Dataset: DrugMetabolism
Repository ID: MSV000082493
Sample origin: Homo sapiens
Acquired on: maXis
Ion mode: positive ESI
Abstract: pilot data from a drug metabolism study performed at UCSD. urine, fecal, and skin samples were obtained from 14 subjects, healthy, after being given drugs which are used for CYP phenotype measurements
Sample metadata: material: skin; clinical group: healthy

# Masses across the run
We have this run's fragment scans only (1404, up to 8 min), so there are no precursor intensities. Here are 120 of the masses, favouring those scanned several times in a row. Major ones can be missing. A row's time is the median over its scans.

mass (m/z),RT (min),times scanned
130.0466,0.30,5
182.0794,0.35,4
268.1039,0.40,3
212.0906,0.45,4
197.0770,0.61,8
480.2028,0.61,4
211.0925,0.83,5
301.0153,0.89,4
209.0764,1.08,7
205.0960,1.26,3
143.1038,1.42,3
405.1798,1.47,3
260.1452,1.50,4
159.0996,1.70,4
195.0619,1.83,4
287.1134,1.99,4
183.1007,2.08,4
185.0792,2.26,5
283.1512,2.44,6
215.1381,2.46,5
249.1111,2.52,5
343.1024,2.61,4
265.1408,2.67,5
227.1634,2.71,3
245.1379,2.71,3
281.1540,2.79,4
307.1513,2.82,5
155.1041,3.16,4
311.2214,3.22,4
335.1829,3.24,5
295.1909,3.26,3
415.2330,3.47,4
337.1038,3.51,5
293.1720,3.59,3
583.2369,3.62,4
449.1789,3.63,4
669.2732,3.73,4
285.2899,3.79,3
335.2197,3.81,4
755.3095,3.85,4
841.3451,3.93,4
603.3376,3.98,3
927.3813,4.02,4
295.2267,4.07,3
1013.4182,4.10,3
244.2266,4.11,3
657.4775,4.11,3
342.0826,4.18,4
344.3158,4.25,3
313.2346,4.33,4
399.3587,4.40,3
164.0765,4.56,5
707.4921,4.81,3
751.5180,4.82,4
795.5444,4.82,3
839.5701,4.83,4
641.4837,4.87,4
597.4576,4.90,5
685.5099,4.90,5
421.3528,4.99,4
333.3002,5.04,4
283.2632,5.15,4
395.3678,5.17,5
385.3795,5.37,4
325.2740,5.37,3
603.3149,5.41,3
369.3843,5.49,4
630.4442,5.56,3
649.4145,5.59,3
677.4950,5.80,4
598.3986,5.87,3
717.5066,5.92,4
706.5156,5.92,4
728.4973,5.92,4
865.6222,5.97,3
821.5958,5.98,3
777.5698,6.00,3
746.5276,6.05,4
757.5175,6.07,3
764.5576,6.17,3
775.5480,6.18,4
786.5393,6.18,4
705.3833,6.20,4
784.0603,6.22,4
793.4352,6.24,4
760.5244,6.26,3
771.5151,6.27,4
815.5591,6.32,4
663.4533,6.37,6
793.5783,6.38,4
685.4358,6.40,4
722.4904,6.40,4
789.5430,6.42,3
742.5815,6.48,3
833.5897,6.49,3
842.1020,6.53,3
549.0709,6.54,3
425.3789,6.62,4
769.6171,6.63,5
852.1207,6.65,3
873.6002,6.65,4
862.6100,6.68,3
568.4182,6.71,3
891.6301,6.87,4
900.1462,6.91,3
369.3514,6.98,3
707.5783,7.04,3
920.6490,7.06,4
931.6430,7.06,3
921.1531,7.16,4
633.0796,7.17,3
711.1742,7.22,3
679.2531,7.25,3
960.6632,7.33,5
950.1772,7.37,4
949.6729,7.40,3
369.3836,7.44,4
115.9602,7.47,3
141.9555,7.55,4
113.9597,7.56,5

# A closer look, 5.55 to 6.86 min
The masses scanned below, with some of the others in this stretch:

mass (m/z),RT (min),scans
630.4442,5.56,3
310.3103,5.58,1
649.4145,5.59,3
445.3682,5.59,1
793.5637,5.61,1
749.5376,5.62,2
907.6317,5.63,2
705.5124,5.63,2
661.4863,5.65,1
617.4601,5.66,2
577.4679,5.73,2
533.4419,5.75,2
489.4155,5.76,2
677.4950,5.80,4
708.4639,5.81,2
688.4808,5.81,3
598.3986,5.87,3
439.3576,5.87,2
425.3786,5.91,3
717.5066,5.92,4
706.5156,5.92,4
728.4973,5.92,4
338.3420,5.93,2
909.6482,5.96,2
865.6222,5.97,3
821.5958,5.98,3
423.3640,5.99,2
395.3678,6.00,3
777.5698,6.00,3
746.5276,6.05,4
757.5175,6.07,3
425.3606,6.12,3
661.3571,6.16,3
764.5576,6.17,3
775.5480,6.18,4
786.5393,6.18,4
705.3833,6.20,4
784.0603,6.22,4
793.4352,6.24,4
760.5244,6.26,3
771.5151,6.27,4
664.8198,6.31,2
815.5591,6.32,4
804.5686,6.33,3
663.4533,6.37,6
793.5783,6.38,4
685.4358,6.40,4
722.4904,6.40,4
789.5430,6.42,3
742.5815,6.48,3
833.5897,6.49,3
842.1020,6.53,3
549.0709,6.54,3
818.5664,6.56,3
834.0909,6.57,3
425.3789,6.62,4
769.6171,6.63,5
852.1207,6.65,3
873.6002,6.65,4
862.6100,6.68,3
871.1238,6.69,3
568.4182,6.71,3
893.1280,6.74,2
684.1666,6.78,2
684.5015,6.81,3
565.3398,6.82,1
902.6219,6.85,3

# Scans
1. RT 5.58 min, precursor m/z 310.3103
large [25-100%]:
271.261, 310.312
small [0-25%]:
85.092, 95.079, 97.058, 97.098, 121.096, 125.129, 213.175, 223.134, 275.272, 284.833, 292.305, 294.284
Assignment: Composition C20H40NO+; not identified further. This scan alone may not settle the call.

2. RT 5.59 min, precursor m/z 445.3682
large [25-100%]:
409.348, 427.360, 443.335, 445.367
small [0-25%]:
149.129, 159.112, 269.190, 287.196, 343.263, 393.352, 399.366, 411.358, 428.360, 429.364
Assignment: Tentative composition C29H49O3+.

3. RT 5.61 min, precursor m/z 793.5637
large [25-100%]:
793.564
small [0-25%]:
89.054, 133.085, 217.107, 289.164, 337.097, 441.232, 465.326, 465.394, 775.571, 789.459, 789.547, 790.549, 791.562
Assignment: Composition C40H82NaO13+; not identified further. This ion alone may not settle the call.

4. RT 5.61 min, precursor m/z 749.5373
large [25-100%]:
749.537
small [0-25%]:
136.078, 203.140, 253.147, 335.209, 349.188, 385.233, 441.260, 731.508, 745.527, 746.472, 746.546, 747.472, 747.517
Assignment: Tentative composition C38H78NaO12+. This ion alone may not settle the call.

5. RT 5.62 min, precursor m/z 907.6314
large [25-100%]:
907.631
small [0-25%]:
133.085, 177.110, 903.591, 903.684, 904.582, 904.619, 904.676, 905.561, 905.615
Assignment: Tentative composition C46H92NaO15+. This ion alone may not settle the call.

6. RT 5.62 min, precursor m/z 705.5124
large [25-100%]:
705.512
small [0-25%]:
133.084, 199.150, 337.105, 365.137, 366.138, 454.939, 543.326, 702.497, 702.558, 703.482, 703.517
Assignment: Tentative composition C36H74NaO11+. This ion alone may not settle the call.

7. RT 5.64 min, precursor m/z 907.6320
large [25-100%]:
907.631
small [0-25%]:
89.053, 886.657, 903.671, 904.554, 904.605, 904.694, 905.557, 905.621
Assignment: Tentative composition C46H92NaO15+. This ion alone may not settle the call.

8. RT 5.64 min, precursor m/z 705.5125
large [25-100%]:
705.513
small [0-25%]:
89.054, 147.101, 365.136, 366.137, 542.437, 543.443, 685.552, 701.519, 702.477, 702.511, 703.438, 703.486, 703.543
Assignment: Tentative composition C36H74NaO11+. This ion alone may not settle the call.

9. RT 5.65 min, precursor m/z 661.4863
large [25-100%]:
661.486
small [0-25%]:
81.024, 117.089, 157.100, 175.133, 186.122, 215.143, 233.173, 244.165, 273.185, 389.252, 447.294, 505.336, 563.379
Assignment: Ion C34H70NaO10+, likely [M+Na]+ of C34H70O10; structure open. (p = 0.87). Likely class: Organooxygen compounds. This ion alone may not settle the call.
Fragment ions:
661.486 precursor
563.379 C27H56NaO10+ (loss of C7H14)
505.336 C24H50NaO9+
447.294 C21H44NaO8+
389.252 C18H38NaO7+
273.185 C18H25O2+
233.173 C12H25O4+
215.143 C15H19O+
175.133 C9H19O3+

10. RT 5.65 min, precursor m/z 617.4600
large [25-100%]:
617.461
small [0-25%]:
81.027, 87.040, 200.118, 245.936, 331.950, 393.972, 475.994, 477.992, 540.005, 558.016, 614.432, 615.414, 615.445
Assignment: Tentative composition C32H66NaO9+. This ion alone may not settle the call.

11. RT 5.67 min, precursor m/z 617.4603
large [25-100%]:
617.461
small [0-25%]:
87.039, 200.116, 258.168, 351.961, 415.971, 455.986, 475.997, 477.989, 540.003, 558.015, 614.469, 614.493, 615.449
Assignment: Tentative composition C32H66NaO9+. This ion alone may not settle the call.

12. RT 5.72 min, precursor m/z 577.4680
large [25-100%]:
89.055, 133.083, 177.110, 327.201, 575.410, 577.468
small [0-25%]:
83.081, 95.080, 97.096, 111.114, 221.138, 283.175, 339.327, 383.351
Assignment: Tentative composition C32H65O8+.

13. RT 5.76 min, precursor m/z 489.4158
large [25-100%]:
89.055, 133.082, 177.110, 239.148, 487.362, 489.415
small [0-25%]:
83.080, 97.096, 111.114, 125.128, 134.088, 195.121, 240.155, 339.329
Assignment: Tentative composition C28H57O6+. Some main peaks are unassigned, so the spectrum may be mixed.

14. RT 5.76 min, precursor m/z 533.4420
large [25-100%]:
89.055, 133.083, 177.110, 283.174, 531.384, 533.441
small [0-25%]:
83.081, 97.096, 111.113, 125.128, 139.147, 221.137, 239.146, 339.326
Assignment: Tentative composition C30H61O7+. Some main peaks are unassigned, so the spectrum may be mixed.

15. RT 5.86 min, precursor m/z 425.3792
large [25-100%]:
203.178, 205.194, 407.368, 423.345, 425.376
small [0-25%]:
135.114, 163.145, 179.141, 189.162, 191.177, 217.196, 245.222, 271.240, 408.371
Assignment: Composition C30H49O+; not identified further. (p = 0.98). Likely class: Prenol lipids.
Fragment ions:
425.376 precursor
407.368 C30H47+ (loss of H2O)
271.240 C20H31+
217.196 C16H25+
205.194 C15H25+
203.178 C15H23+
191.177 C14H23+
189.162 C14H21+
179.141 C12H19O+

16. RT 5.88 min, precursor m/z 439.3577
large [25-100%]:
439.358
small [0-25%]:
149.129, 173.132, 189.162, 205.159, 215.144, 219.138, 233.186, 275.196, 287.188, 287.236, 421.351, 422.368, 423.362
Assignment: Tentative composition C30H47O2+.

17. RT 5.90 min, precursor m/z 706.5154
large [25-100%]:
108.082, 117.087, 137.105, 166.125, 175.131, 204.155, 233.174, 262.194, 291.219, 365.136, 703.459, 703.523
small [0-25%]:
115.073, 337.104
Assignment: Tentative composition C41H73NO6P+. This ion alone may not settle the call. Some main peaks are unassigned, so the spectrum may be mixed.

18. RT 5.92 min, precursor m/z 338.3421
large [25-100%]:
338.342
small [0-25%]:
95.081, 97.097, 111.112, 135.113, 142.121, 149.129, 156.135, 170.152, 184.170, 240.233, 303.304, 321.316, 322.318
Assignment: Tentatively the lipid FA 22:1 amide (C22H43NO, [M+H]+). (p = 0.50).
Fragment ions:
338.342 precursor
321.316 C22H41O+ (loss of NH3)
303.304 C22H39+ (loss of H2O + NH3)
240.233 C15H30NO+ (loss of C7H14)
184.170 C11H22NO+
170.152 C10H20NO+
142.121 C8H16NO+

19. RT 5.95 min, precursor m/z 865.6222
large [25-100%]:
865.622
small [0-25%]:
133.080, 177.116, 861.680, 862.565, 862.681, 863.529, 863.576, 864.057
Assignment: Tentative composition C44H90NaO14+. This ion alone may not settle the call.

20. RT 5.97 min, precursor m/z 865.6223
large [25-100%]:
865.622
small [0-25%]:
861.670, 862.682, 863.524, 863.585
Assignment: Tentative composition C44H90NaO14+. This ion alone may not settle the call.

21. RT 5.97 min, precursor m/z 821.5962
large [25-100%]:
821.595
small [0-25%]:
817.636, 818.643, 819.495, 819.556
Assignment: Tentative composition C42H86NaO13+. This ion alone may not settle the call.

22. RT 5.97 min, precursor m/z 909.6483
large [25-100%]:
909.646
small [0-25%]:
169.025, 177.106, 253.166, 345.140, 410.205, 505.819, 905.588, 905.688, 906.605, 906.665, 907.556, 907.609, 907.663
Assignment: Tentative composition C46H94NaO15+. This ion alone may not settle the call.

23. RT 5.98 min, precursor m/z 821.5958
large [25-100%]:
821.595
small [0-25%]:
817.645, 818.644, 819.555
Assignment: Tentative composition C42H86NaO13+. This ion alone may not settle the call.

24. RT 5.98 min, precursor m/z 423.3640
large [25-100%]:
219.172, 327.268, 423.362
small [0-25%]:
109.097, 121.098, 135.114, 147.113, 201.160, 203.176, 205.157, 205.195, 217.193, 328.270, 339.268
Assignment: Ion C30H47O+, likely [M+H]+ of C30H46O; structure open. (p = 0.84).
Fragment ions:
423.362 precursor
339.268 C24H35O+ (loss of C6H12)
327.268 C23H35O+ (loss of C7H12)
219.172 C15H23O+
217.193 C16H25+
205.195 C15H25+
205.157 C14H21O+

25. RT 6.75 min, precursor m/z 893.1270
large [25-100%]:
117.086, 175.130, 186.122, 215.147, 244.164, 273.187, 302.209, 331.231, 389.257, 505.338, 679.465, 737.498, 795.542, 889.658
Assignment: No formula scored well. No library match.

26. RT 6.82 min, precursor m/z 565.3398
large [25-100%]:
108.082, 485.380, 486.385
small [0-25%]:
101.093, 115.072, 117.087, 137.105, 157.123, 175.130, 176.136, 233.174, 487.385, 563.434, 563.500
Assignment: Losses from the precursor: SO3 to 485.380. Low-mass fragments fit 108.082 C7H10N+. No formula scored well. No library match.

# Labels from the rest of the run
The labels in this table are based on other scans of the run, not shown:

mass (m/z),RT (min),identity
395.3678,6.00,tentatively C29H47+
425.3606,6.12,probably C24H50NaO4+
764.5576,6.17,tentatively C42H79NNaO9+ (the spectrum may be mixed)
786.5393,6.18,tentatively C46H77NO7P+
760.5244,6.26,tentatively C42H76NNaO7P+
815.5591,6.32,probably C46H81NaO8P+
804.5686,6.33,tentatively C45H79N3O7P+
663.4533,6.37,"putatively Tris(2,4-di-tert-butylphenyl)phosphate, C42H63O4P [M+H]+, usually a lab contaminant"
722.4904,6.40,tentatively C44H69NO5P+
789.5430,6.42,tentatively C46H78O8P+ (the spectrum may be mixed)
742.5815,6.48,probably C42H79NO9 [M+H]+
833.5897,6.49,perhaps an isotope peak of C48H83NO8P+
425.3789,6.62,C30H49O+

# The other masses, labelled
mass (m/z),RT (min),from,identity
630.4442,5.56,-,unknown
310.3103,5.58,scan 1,probably C20H40NO+
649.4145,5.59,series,"probably an ethoxylated polymer, one of a series with steps of C2H4O"
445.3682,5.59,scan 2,tentatively C29H49O3+
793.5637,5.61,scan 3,probably C40H82NaO13+
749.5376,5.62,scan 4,tentatively C38H78NaO12+
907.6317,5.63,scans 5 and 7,tentatively C46H92NaO15+
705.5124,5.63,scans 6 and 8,tentatively C36H74NaO11+
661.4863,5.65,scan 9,probably C34H70O10 [M+Na]+
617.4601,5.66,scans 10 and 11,tentatively C32H66NaO9+
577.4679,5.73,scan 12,"tentatively C32H65O8+, in a PEG-type series, so probably a contaminant"
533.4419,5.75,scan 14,"tentatively C30H61O7+ (the spectrum may be mixed), in a PEG-type series, so probably a contaminant"
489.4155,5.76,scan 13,"tentatively C28H57O6+ (the spectrum may be mixed), in a PEG-type series, so probably a contaminant"
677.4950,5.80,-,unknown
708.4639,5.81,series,"probably an ethoxylated polymer, one of a series with steps of C2H4O"
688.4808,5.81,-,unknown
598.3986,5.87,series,"probably an ethoxylated polymer, one of a series with steps of C2H4O"
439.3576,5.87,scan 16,tentatively C30H47O2+
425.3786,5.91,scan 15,C30H49O+
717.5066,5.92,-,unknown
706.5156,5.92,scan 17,tentatively C41H73NO6P+ (the spectrum may be mixed)
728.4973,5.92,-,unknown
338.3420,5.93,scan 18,"tentatively FA 22:1 amide, C22H43NO [M+H]+, usually a lab contaminant"
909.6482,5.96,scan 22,tentatively C46H94NaO15+
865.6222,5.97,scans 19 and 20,tentatively C44H90NaO14+
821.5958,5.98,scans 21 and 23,tentatively C42H86NaO13+
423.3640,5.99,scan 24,probably C30H46O [M+H]+
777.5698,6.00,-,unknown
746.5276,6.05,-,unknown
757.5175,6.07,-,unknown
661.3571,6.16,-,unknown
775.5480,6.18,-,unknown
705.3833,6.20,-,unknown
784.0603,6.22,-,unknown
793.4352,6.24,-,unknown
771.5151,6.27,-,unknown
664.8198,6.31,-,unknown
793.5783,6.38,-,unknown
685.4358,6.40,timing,"probably [M+Na]+ of the molecule that gives 663.4533 (putatively Tris(2,4-di-tert-butylphenyl)phosphate), usually a lab contaminant"
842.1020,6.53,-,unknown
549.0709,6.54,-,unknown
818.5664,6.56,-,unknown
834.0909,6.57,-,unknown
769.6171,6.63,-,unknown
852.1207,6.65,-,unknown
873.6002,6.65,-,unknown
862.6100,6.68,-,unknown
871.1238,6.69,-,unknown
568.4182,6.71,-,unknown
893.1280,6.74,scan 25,unknown
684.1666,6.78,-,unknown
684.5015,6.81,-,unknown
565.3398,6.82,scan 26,unknown
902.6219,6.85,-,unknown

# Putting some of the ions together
- At 6.37 min, 2 masses probably come from one molecule, putatively Tris(2,4-di-tert-butylphenyl)phosphate (C42H63O4P), usually a lab contaminant: 663.4533 [M+H]+ and 685.4358 [M+Na]+.